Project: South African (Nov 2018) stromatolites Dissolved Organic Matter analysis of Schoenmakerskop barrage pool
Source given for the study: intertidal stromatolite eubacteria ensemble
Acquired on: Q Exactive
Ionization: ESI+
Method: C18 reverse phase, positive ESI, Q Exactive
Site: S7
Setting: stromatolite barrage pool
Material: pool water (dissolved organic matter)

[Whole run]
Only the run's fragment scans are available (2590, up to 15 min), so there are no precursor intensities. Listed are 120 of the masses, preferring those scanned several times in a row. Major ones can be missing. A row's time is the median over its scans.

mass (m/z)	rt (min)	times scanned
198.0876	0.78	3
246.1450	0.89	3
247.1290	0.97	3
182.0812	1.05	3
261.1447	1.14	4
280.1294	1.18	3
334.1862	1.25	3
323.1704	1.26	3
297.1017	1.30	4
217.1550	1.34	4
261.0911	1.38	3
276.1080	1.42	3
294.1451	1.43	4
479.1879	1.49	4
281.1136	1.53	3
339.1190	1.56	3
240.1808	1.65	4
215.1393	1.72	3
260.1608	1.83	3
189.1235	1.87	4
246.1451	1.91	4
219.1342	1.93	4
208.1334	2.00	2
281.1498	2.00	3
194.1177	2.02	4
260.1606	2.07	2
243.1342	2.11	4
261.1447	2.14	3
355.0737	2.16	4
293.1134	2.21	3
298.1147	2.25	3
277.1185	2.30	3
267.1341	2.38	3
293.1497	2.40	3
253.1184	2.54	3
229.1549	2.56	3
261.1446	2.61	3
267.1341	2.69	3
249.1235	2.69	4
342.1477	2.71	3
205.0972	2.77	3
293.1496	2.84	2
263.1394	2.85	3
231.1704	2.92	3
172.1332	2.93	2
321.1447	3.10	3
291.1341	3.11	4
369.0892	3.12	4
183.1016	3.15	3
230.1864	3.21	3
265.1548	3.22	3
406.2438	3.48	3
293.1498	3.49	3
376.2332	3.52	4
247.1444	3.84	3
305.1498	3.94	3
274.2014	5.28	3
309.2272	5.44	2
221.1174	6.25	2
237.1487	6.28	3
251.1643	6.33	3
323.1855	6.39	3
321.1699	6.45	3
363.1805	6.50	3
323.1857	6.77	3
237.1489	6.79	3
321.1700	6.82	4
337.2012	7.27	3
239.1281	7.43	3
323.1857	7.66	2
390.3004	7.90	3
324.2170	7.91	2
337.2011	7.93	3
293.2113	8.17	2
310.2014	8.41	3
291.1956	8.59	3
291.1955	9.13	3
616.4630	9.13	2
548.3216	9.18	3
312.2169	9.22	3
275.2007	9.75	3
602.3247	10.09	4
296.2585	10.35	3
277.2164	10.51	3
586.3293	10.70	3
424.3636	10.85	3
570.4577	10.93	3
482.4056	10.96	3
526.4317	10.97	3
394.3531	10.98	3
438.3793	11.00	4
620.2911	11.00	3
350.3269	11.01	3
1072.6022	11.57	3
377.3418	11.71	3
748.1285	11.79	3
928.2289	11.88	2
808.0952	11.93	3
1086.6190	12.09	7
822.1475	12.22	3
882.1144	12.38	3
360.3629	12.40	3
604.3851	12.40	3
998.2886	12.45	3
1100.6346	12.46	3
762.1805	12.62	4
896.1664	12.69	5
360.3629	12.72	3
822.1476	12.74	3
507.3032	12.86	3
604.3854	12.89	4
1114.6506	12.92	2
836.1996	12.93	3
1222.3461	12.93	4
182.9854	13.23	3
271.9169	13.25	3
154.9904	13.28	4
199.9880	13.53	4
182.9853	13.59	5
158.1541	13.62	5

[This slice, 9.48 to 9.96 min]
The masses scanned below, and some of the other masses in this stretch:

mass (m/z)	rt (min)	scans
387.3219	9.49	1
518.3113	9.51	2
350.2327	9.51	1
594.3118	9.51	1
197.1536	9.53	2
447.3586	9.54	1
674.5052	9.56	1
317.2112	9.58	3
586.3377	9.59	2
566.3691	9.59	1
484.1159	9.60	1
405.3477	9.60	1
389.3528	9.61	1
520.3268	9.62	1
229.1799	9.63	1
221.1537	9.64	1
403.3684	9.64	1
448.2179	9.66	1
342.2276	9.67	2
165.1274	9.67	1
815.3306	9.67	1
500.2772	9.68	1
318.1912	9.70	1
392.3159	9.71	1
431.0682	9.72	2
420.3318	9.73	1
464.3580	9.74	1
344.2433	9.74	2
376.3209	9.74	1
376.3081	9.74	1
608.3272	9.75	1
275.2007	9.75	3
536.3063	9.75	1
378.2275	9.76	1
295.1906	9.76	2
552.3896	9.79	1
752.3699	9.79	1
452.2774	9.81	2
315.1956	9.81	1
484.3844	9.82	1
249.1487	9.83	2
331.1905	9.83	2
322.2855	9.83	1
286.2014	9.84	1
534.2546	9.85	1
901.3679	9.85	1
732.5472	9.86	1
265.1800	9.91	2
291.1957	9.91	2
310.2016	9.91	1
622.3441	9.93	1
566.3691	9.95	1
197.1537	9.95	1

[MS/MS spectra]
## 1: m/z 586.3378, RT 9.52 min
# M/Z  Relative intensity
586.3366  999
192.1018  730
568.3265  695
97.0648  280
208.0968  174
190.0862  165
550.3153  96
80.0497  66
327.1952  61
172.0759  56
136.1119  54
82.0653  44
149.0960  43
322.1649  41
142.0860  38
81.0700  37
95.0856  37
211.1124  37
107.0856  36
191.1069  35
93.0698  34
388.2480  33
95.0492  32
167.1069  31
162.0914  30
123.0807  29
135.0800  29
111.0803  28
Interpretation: Best ion formula, uncertain: C33H48NO8+.
Peak assignments: 80.0497: C5H6N+; 81.0700: C6H9+; 82.0653: C5H8N+; 93.0698: C7H9+; 95.0492: C6H7O+; 95.0856: C7H11+; 97.0648: C6H9O+; 107.0856: C8H11+; 136.1119: C9H14N+; 142.0860: C7H12NO2+; 149.0960: C10H13O+; 162.0914: C10H12NO+; 167.1069: C10H15O2+; 172.0759: C11H10NO+; 190.0862: C11H12NO2+; 191.1069: C12H15O2+; 192.1018: C11H14NO2+; 208.0968: C11H14NO3+; 211.1124: C15H15O+; 322.1649: C17H24NO5+; 327.1952: C21H27O3+; 388.2480: C23H34NO4+; 550.3153: C33H44NO6+ (loss of 2 H2O); 568.3265: C33H46NO7+ (loss of H2O); 586.3366: C33H48NO8+ (precursor)

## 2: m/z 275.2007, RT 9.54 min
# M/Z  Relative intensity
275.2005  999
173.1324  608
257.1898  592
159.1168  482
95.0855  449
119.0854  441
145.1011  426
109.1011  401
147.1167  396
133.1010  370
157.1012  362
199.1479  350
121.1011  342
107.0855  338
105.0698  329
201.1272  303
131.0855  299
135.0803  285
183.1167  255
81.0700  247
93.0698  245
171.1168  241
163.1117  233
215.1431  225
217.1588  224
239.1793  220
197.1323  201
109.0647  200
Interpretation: Ion formula C18H27O2+; adduct and structure open.
Peak assignments: 81.0700: C6H9+; 93.0698: C7H9+; 95.0855: C7H11+; 105.0698: C8H9+; 107.0855: C8H11+; 109.0647: C7H9O+; 109.1011: C8H13+; 119.0854: C9H11+; 131.0855: C10H11+; 135.0803: C9H11O+; 145.1011: C11H13+; 147.1167: C11H15+; 157.1012: C12H13+; 159.1168: C12H15+; 163.1117: C11H15O+; 171.1168: C13H15+; 173.1324: C13H17+; 197.1323: C15H17+; 199.1479: C15H19+ (loss of C3H8O2); 201.1272: C14H17O+ (loss of C4H10O); 215.1431: C15H19O+ (loss of C3H8O); 217.1588: C15H21O+ (loss of C3H6O); 239.1793: C18H23+ (loss of 2 H2O); 257.1898: C18H25O+ (loss of H2O); 275.2005: C18H27O2+ (precursor)

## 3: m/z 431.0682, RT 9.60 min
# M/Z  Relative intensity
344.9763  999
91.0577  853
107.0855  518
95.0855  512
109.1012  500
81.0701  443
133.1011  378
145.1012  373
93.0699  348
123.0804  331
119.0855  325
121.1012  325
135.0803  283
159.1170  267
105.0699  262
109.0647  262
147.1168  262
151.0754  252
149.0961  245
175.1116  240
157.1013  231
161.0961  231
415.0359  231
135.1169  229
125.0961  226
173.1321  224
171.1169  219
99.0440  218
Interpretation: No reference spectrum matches. No formula scored well. Small ions: 173.1321 C13H17+, 171.1169 C13H15+, 159.1170 C12H15+, 157.1013 C12H13+, 151.0754 C9H11O2+, 149.0961 C10H13O+, 147.1168 C11H15+, 145.1012 C11H13+, 135.1169 C10H15+, 135.0803 C9H11O+, 125.0961 C8H13O+, 119.0855 C9H11+, 109.1012 C8H13+, 109.0647 C7H9O+, 107.0855 C8H11+, 105.0699 C8H9+, 99.0440 C5H7O2+, 95.0855 C7H11+, 93.0699 C7H9+, 81.0701 C6H9+.

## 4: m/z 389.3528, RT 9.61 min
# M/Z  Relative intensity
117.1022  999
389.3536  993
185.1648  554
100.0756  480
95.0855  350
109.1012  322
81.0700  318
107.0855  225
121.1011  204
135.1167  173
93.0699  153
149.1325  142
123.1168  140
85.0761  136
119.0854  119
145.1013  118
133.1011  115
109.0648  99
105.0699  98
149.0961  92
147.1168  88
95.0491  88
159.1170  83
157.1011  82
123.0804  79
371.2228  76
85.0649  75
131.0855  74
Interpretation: Ion formula C25H45N2O+; adduct and structure open. Likely class: Prenol lipids.
Peak assignments: 81.0700: C6H9+; 85.0649: C5H9O+; 85.0761: C4H9N2+; 93.0699: C7H9+; 95.0491: C6H7O+; 95.0855: C7H11+; 100.0756: C5H10NO+; 105.0699: C8H9+; 107.0855: C8H11+; 109.0648: C7H9O+; 109.1012: C8H13+; 117.1022: C5H13N2O+; 119.0854: C9H11+; 123.1168: C9H15+; 131.0855: C10H11+; 135.1167: C10H15+; 145.1013: C11H13+; 147.1168: C11H15+; 149.0961: C10H13O+; 149.1325: C11H17+; 157.1011: C12H13+; 159.1170: C12H15+; 185.1648: C10H21N2O+; 389.3536: C25H45N2O+ (precursor)

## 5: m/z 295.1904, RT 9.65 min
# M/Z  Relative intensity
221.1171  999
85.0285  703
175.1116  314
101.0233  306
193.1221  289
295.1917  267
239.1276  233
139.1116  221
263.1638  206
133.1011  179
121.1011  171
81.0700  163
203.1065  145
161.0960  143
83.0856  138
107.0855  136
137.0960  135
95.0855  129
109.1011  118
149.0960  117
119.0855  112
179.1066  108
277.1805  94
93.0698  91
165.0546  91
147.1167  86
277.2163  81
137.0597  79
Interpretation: Ion C17H27O4+, likely [M+H]+ of C17H26O4; structure open.
Peak assignments: 81.0700: C6H9+; 83.0856: C6H11+; 85.0285: C4H5O2+; 93.0698: C7H9+; 95.0855: C7H11+; 101.0233: C4H5O3+; 107.0855: C8H11+; 109.1011: C8H13+; 119.0855: C9H11+; 137.0597: C8H9O2+; 137.0960: C9H13O+; 139.1116: C9H15O+; 147.1167: C11H15+; 149.0960: C10H13O+; 161.0960: C11H13O+; 165.0546: C9H9O3+; 175.1116: C12H15O+; 179.1066: C11H15O2+; 193.1221: C12H17O2+; 221.1171: C13H17O3+ (loss of C4H10O); 239.1276: C13H19O4+ (loss of C4H8); 263.1638: C16H23O3+ (loss of CH4O); 277.1805: C17H25O3+ (loss of H2O); 295.1917: C17H27O4+ (precursor)

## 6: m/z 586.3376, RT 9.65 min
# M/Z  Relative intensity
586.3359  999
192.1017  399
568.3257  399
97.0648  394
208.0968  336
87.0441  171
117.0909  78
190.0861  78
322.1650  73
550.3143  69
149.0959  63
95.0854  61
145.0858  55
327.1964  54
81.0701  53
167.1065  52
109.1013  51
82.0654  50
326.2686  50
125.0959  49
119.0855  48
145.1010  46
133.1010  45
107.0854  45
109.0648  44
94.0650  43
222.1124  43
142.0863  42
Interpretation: Best ion formula, uncertain: C33H48NO8+.
Peak assignments: 81.0701: C6H9+; 82.0654: C5H8N+; 87.0441: C4H7O2+; 94.0650: C6H8N+; 95.0854: C7H11+; 97.0648: C6H9O+; 107.0854: C8H11+; 109.0648: C7H9O+; 109.1013: C8H13+; 117.0909: C6H13O2+; 119.0855: C9H11+; 125.0959: C8H13O+; 142.0863: C7H12NO2+; 145.0858: C7H13O3+; 145.1010: C11H13+; 149.0959: C10H13O+; 167.1065: C10H15O2+; 190.0861: C11H12NO2+; 192.1017: C11H14NO2+; 208.0968: C11H14NO3+; 222.1124: C12H16NO3+; 322.1650: C17H24NO5+; 326.2686: C19H36NO3+; 327.1964: C21H27O3+; 550.3143: C33H44NO6+ (loss of 2 H2O); 568.3257: C33H46NO7+ (loss of H2O); 586.3359: C33H48NO8+ (precursor)

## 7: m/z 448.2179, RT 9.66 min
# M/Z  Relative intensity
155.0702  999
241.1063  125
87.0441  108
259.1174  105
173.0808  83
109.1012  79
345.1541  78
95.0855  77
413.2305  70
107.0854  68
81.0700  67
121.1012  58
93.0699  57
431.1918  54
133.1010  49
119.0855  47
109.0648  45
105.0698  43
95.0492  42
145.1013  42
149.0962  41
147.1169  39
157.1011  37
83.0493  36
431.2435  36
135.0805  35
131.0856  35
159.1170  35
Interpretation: Ion C20H34NO10+, likely [M+NH4]+ of C20H30O10; structure open.
Peak assignments: 81.0700: C6H9+; 87.0441: C4H7O2+; 93.0699: C7H9+; 95.0492: C6H7O+; 95.0855: C7H11+; 105.0698: C8H9+; 107.0854: C8H11+; 109.0648: C7H9O+; 109.1012: C8H13+; 119.0855: C9H11+; 145.1013: C11H13+; 149.0962: C10H13O+; 155.0702: C8H11O3+; 173.0808: C8H13O4+; 241.1063: C12H17O5+; 259.1174: C12H19O6+; 345.1541: C16H25O8+; 431.1918: C20H31O10+ (loss of NH3)
Ranked candidates for C20H30O10 [M+NH4]+: CC1CC(=O)OC(C)CC(=O)OC(C)CC(=O)OC(C)CC(=O)OC(C)CC(=O)O1, p=47%; something else, p=53%

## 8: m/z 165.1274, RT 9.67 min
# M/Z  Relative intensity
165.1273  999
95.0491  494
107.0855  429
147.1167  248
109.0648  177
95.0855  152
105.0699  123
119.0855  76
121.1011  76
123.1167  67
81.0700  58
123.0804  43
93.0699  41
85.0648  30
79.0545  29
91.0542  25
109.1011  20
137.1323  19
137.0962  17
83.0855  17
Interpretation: Ion formula C11H17O+; adduct and structure open. May be an in-source fragment.
Peak assignments: 79.0545: C6H7+ (loss of C5H10O); 81.0700: C6H9+ (loss of C5H8O); 85.0648: C5H9O+ (loss of C6H8); 91.0542: C7H7+ (loss of C4H10O); 93.0699: C7H9+ (loss of C4H8O); 95.0491: C6H7O+ (loss of C5H10); 95.0855: C7H11+ (loss of C4H6O); 105.0699: C8H9+ (loss of C3H8O); 107.0855: C8H11+ (loss of C3H6O); 109.0648: C7H9O+ (loss of C4H8); 109.1011: C8H13+ (loss of C3H4O); 119.0855: C9H11+ (loss of C2H6O); 123.1167: C9H15+ (loss of C2H2O); 147.1167: C11H15+ (loss of H2O); 165.1273: C11H17O+ (precursor)

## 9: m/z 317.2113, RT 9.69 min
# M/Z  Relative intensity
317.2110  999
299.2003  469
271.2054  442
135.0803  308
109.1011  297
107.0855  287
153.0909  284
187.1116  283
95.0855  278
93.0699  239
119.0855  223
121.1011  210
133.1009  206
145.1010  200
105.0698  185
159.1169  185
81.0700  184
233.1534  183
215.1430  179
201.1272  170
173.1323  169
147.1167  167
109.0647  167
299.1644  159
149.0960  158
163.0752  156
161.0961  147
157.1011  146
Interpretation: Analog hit: Isonerylgeraniol-18-oic acid | CC(C)=CCCC(=CCCC(C)=CCCC(C)=CCO)C(=O)O | [M+H-H2O]+ | delta +13.9793 | +O -H2. Ion formula C20H29O3+. The scaffold is a hypothesis.
Peak assignments: 81.0700: C6H9+; 93.0699: C7H9+; 95.0855: C7H11+; 105.0698: C8H9+; 107.0855: C8H11+; 109.0647: C7H9O+; 109.1011: C8H13+; 119.0855: C9H11+; 135.0803: C9H11O+; 145.1010: C11H13+; 147.1167: C11H15+; 149.0960: C10H13O+; 153.0909: C9H13O2+; 157.1011: C12H13+; 159.1169: C12H15+; 161.0961: C11H13O+; 163.0752: C10H11O2+; 173.1323: C13H17+; 187.1116: C13H15O+; 201.1272: C14H17O+; 215.1430: C15H19O+; 233.1534: C15H21O2+ (loss of C5H8O); 271.2054: C19H27O+ (loss of CH2O2); 299.2003: C20H27O2+ (loss of H2O); 317.2110: C20H29O3+ (precursor)

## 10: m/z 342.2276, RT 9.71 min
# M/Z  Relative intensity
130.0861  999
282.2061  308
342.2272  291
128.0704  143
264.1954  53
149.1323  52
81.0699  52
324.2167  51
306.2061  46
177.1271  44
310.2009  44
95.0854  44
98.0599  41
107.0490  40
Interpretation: Ion formula C18H32NO5+; adduct and structure open.
Peak assignments: 81.0699: C6H9+; 95.0854: C7H11+; 98.0599: C5H8NO+; 107.0490: C7H7O+; 128.0704: C6H10NO2+; 130.0861: C6H12NO2+; 149.1323: C11H17+; 177.1271: C12H17O+; 264.1954: C16H26NO2+ (loss of C2H6O3); 282.2061: C16H28NO3+ (loss of C2H4O2); 306.2061: C18H28NO3+ (loss of 2 H2O); 310.2009: C17H28NO4+ (loss of CH4O); 324.2167: C18H30NO4+ (loss of H2O); 342.2272: C18H32NO5+ (precursor)

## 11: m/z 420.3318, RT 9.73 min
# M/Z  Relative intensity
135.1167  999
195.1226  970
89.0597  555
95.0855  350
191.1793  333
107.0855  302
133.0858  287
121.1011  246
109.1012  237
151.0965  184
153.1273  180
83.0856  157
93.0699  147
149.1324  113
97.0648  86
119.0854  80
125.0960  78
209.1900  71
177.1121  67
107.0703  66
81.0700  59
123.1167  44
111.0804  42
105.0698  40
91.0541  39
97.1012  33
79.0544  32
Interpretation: Ion C22H46NO6+, likely [M+NH4]+ of C22H42O6; structure open.
Peak assignments: 81.0700: C6H9+; 83.0856: C6H11+; 93.0699: C7H9+; 95.0855: C7H11+; 97.0648: C6H9O+; 105.0698: C8H9+; 107.0703: C4H11O3+; 107.0855: C8H11+; 109.1012: C8H13+; 111.0804: C7H11O+; 119.0854: C9H11+; 123.1167: C9H15+; 125.0960: C8H13O+; 135.1167: C10H15+; 149.1324: C11H17+; 151.0965: C6H15O4+; 153.1273: C10H17O+; 191.1793: C14H23+; 195.1226: C8H19O5+; 209.1900: C14H25O+

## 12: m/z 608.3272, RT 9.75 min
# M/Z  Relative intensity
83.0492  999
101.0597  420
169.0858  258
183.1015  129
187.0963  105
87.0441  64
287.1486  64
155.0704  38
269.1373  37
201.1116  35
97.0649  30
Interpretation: Ion C28H50NO13+, likely [M+NH4]+ of C28H46O13; structure open. Likely class: Carboxylic acids and derivatives.
Peak assignments: 83.0492: C5H7O+; 87.0441: C4H7O2+; 101.0597: C5H9O2+; 169.0858: C9H13O3+; 183.1015: C10H15O3+; 187.0963: C9H15O4+; 287.1486: C14H23O6+

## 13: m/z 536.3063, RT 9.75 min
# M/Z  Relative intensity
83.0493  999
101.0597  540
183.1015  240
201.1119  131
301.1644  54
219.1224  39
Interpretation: Ion C25H46NO11+, likely [M+NH4]+ of C25H42O11; structure open.
Peak assignments: 83.0493: C5H7O+; 101.0597: C5H9O2+; 183.1015: C10H15O3+; 201.1119: C10H17O4+; 301.1644: C15H25O6+

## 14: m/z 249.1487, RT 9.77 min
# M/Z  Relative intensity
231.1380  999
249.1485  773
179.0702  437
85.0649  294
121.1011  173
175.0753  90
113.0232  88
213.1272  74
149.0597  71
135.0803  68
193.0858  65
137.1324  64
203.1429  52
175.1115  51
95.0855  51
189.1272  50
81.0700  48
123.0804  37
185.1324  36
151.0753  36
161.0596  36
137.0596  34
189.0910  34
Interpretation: Ion C15H21O3+, likely [M+H]+ of C15H20O3; structure open.
Peak assignments: 81.0700: C6H9+; 85.0649: C5H9O+; 95.0855: C7H11+; 113.0232: C5H5O3+; 135.0803: C9H11O+; 137.1324: C10H17+; 149.0597: C9H9O2+; 175.0753: C11H11O2+ (loss of C4H10O); 175.1115: C12H15O+ (loss of C3H6O2); 179.0702: C10H11O3+ (loss of C5H10); 189.1272: C13H17O+ (loss of C2H4O2); 193.0858: C11H13O3+ (loss of C4H8); 203.1429: C14H19O+ (loss of CH2O2); 213.1272: C15H17O+ (loss of 2 H2O); 231.1380: C15H19O2+ (loss of H2O); 249.1485: C15H21O3+ (precursor)

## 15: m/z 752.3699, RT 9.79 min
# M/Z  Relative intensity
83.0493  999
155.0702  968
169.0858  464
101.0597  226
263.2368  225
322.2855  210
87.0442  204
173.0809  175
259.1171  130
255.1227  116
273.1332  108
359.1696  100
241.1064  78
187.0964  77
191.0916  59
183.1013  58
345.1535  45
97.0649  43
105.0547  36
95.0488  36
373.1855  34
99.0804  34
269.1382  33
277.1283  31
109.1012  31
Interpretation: Ion C34H58NO17+, likely [M+NH4]+ of C34H54O17; structure open.
Peak assignments: 83.0493: C5H7O+; 87.0442: C4H7O2+; 97.0649: C6H9O+; 101.0597: C5H9O2+; 155.0702: C8H11O3+; 169.0858: C9H13O3+; 173.0809: C8H13O4+; 183.1013: C10H15O3+; 187.0964: C9H15O4+; 191.0916: C8H15O5+; 241.1064: C12H17O5+; 255.1227: C13H19O5+; 259.1171: C12H19O6+; 263.2368: C18H31O+; 273.1332: C13H21O6+; 345.1535: C16H25O8+; 359.1696: C17H27O8+
Ranked candidates for C34H54O17 [M+NH4]+: CCOC(=O)CC(C)OC(=O)CC(C)OC(=O)CC(C)OC(=O)CC(C)OC(=O)CC(C)OC(=O)CC(C)OC(=O)CC(C)OC(=O)CC(C)O (in silico), p=10%; something else, p=90%

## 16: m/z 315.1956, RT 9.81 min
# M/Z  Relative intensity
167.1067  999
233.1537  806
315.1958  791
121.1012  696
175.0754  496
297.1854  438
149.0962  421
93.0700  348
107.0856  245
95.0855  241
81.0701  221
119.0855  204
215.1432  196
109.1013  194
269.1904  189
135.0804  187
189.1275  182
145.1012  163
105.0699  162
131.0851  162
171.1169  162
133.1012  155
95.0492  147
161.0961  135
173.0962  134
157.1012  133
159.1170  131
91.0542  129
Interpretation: Ion formula C20H27O3+; adduct and structure open.
Peak assignments: 81.0701: C6H9+; 91.0542: C7H7+; 93.0700: C7H9+; 95.0492: C6H7O+; 95.0855: C7H11+; 105.0699: C8H9+; 107.0856: C8H11+; 109.1013: C8H13+; 119.0855: C9H11+; 131.0851: C10H11+; 135.0804: C9H11O+; 145.1012: C11H13+; 149.0962: C10H13O+; 157.1012: C12H13+; 159.1170: C12H15+; 161.0961: C11H13O+; 167.1067: C10H15O2+; 171.1169: C13H15+; 173.0962: C12H13O+; 175.0754: C11H11O2+; 189.1275: C13H17O+; 215.1432: C15H19O+; 233.1537: C15H21O2+ (loss of C5H6O); 269.1904: C19H25O+ (loss of CH2O2); 297.1854: C20H25O2+ (loss of H2O); 315.1958: C20H27O3+ (precursor)

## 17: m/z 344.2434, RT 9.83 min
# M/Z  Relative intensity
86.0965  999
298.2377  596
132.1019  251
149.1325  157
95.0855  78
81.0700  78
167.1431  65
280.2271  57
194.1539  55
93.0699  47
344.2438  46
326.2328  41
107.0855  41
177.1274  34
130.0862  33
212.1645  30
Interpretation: Level 3: related to the [M+H]+ ion of 3-hydroxydecanoyl leucine, CCCCCCCC(O)CC(=O)NC(CC(C)C)C(=O)O, with +C2H2O (+42.0106 Da). Likely C18H33NO5, observed as [M+H]+. The link is tentative.
Peak assignments: 81.0700: C6H9+; 86.0965: C5H12N+; 93.0699: C7H9+; 95.0855: C7H11+; 107.0855: C8H11+; 130.0862: C6H12NO2+; 132.1019: C6H14NO2+; 177.1274: C12H17O+; 280.2271: C17H30NO2+ (loss of CH2O2 + H2O); 298.2377: C17H32NO3+ (loss of CH2O2); 326.2328: C18H32NO4+ (loss of H2O); 344.2438: C18H34NO5+ (precursor)

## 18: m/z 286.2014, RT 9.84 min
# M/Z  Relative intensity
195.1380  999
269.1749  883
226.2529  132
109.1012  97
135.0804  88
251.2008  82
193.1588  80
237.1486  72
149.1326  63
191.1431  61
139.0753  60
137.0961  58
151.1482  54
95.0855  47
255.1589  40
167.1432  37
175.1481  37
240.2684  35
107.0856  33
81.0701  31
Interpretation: Ion formula C15H28NO4+; adduct and structure open.
Peak assignments: 95.0855: C7H11+; 109.1012: C8H13+; 135.0804: C9H11O+; 137.0961: C9H13O+; 139.0753: C8H11O2+; 149.1326: C11H17+; 151.1482: C11H19+; 191.1431: C13H19O+; 193.1588: C13H21O+ (loss of C2H7NO3); 195.1380: C12H19O2+ (loss of C3H9NO2); 237.1486: C14H21O3+; 255.1589: C14H23O4+ (loss of CH5N); 269.1749: C15H25O4+ (loss of NH3)

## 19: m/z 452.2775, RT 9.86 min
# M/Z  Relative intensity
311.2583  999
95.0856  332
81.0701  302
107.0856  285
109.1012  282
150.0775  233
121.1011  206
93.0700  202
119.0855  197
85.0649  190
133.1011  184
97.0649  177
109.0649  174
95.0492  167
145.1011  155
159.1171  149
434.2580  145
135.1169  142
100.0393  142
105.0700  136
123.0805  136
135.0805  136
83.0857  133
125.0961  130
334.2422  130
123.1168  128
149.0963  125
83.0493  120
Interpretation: lysophosphatidylethanolamine; LPE 16:1; C21H42NO7P; [M+H]+.
Peak assignments: 81.0701: C6H9+; 83.0493: C5H7O+; 83.0857: C6H11+; 85.0649: C5H9O+; 93.0700: C7H9+; 95.0492: C6H7O+; 95.0856: C7H11+; 97.0649: C6H9O+; 100.0393: C4H6NO2+; 105.0700: C8H9+; 107.0856: C8H11+; 109.0649: C7H9O+; 109.1012: C8H13+; 119.0855: C9H11+; 123.1168: C9H15+; 125.0961: C8H13O+; 135.0805: C9H11O+; 135.1169: C10H15+; 145.1011: C11H13+; 149.0963: C10H13O+; 159.1171: C12H15+; 311.2583: C19H35O3+

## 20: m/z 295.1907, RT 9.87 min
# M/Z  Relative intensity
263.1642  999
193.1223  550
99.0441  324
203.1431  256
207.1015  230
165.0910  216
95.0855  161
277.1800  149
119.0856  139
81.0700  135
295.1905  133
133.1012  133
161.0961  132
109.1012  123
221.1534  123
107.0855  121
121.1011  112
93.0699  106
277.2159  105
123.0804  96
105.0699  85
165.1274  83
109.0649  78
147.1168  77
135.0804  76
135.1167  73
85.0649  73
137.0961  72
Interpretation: Ion C17H27O4+, likely [M+H]+ of C17H26O4; structure open.
Peak assignments: 81.0700: C6H9+; 85.0649: C5H9O+; 93.0699: C7H9+; 95.0855: C7H11+; 99.0441: C5H7O2+; 105.0699: C8H9+; 107.0855: C8H11+; 109.0649: C7H9O+; 109.1012: C8H13+; 119.0856: C9H11+; 135.0804: C9H11O+; 135.1167: C10H15+; 137.0961: C9H13O+; 147.1168: C11H15+; 161.0961: C11H13O+; 165.0910: C10H13O2+; 165.1274: C11H17O+; 193.1223: C12H17O2+; 203.1431: C14H19O+ (loss of C3H8O3); 207.1015: C12H15O3+ (loss of C5H12O); 221.1534: C14H21O2+ (loss of C3H6O2); 263.1642: C16H23O3+ (loss of CH4O); 277.1800: C17H25O3+ (loss of H2O); 295.1905: C17H27O4+ (precursor)

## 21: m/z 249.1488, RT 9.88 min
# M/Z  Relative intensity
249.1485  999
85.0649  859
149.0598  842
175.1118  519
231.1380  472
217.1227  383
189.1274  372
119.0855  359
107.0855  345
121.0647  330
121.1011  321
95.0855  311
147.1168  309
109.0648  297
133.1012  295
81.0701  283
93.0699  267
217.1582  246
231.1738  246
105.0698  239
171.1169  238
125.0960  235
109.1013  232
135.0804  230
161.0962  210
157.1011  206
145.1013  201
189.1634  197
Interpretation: Ion formula C15H21O3+; adduct and structure open.
Peak assignments: 81.0701: C6H9+; 85.0649: C5H9O+; 93.0699: C7H9+; 95.0855: C7H11+; 105.0698: C8H9+; 107.0855: C8H11+; 109.0648: C7H9O+; 109.1013: C8H13+; 119.0855: C9H11+; 121.0647: C8H9O+; 125.0960: C8H13O+; 135.0804: C9H11O+; 145.1013: C11H13+; 147.1168: C11H15+; 149.0598: C9H9O2+; 157.1011: C12H13+ (loss of C3H8O3); 161.0962: C11H13O+ (loss of C4H8O2); 171.1169: C13H15+ (loss of C2H6O3); 175.1118: C12H15O+ (loss of C3H6O2); 189.1274: C13H17O+ (loss of C2H4O2); 217.1227: C14H17O2+ (loss of CH4O); 231.1380: C15H19O2+ (loss of H2O); 249.1485: C15H21O3+ (precursor)

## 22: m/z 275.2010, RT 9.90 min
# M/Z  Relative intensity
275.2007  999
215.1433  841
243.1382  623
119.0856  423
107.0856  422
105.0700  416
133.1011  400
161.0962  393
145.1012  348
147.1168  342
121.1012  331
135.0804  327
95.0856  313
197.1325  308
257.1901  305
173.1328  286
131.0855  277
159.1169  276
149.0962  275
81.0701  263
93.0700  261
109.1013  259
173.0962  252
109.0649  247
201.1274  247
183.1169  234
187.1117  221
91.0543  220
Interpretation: Ion formula C18H27O2+; adduct and structure open.
Peak assignments: 81.0701: C6H9+; 91.0543: C7H7+; 93.0700: C7H9+; 95.0856: C7H11+; 105.0700: C8H9+; 107.0856: C8H11+; 109.0649: C7H9O+; 109.1013: C8H13+; 119.0856: C9H11+; 131.0855: C10H11+; 135.0804: C9H11O+; 145.1012: C11H13+; 147.1168: C11H15+; 149.0962: C10H13O+; 159.1169: C12H15+; 161.0962: C11H13O+; 173.0962: C12H13O+; 173.1328: C13H17+; 187.1117: C13H15O+ (loss of C5H12O); 197.1325: C15H17+; 201.1274: C14H17O+ (loss of C4H10O); 215.1433: C15H19O+ (loss of C3H8O); 257.1901: C18H25O+ (loss of H2O); 275.2007: C18H27O2+ (precursor)

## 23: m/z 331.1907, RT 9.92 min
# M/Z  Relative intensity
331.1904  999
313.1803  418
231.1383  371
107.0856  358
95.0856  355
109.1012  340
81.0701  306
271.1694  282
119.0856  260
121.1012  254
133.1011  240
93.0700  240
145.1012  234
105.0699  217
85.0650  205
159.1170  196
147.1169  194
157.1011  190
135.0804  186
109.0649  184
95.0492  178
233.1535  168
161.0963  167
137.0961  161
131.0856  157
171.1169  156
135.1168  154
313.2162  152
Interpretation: Ion formula C20H27O4+; adduct and structure open.
Peak assignments: 81.0701: C6H9+; 85.0650: C5H9O+; 93.0700: C7H9+; 95.0492: C6H7O+; 95.0856: C7H11+; 105.0699: C8H9+; 107.0856: C8H11+; 109.0649: C7H9O+; 109.1012: C8H13+; 119.0856: C9H11+; 131.0856: C10H11+; 135.0804: C9H11O+; 135.1168: C10H15+; 137.0961: C9H13O+; 145.1012: C11H13+; 147.1169: C11H15+; 157.1011: C12H13+; 159.1170: C12H15+; 161.0963: C11H13O+; 171.1169: C13H15+; 231.1383: C15H19O2+; 233.1535: C15H21O2+ (loss of C5H6O2); 271.1694: C18H23O2+ (loss of C2H4O2); 313.1803: C20H25O3+ (loss of H2O); 331.1904: C20H27O4+ (precursor)

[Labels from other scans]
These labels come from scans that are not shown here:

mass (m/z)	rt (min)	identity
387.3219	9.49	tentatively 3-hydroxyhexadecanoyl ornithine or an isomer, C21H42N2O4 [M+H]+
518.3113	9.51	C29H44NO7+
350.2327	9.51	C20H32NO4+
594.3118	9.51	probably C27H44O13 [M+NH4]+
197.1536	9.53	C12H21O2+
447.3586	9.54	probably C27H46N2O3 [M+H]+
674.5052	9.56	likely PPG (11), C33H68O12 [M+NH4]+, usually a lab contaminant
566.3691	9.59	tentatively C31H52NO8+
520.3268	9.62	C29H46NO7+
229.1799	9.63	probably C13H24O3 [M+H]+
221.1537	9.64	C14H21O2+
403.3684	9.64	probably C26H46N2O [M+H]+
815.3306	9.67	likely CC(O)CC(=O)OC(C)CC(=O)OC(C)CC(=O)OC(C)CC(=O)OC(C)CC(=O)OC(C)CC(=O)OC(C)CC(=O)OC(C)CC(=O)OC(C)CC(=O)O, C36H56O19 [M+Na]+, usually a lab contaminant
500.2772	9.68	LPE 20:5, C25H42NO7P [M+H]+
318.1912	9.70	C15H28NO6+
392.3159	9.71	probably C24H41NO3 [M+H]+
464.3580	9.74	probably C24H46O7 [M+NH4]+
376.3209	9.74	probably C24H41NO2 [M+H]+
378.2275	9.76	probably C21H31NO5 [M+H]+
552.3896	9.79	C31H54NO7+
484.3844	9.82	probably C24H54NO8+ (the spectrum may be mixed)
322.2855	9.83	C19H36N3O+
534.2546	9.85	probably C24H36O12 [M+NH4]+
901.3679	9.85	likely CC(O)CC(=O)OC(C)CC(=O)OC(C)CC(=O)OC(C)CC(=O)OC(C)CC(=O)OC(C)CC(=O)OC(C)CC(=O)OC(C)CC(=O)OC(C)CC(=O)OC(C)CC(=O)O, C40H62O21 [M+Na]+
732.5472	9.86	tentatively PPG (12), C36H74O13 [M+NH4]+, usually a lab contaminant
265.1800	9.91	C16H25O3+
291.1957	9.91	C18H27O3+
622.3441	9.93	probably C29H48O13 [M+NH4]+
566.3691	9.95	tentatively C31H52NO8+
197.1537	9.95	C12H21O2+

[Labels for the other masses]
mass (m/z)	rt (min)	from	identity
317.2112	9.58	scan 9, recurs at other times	C20H29O3+ (perhaps background, or a peak's tail)
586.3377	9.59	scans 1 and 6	tentatively C33H48NO8+
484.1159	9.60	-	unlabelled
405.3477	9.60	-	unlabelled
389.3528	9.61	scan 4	C25H45N2O+
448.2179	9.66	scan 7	probably C20H30O10 [M+NH4]+
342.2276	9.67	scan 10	C18H32NO5+
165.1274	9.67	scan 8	C11H17O+
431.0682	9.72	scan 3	unlabelled
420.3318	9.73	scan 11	probably C22H42O6 [M+NH4]+
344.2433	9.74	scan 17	probably C18H33NO5 [M+H]+
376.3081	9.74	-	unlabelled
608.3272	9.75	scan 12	probably C28H46O13 [M+NH4]+
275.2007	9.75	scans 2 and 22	C18H27O2+
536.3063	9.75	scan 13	probably C25H42O11 [M+NH4]+
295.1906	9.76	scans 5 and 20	probably C17H26O4 [M+H]+
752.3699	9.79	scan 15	probably C34H54O17 [M+NH4]+
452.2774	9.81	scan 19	LPE 16:1, C21H42NO7P [M+H]+
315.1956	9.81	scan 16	C20H27O3+
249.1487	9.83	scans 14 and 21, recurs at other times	probably C15H20O3 [M+H]+ (perhaps background, or a peak's tail)
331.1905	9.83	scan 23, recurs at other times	C20H27O4+ (perhaps background, or a peak's tail)
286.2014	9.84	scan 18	C15H28NO4+
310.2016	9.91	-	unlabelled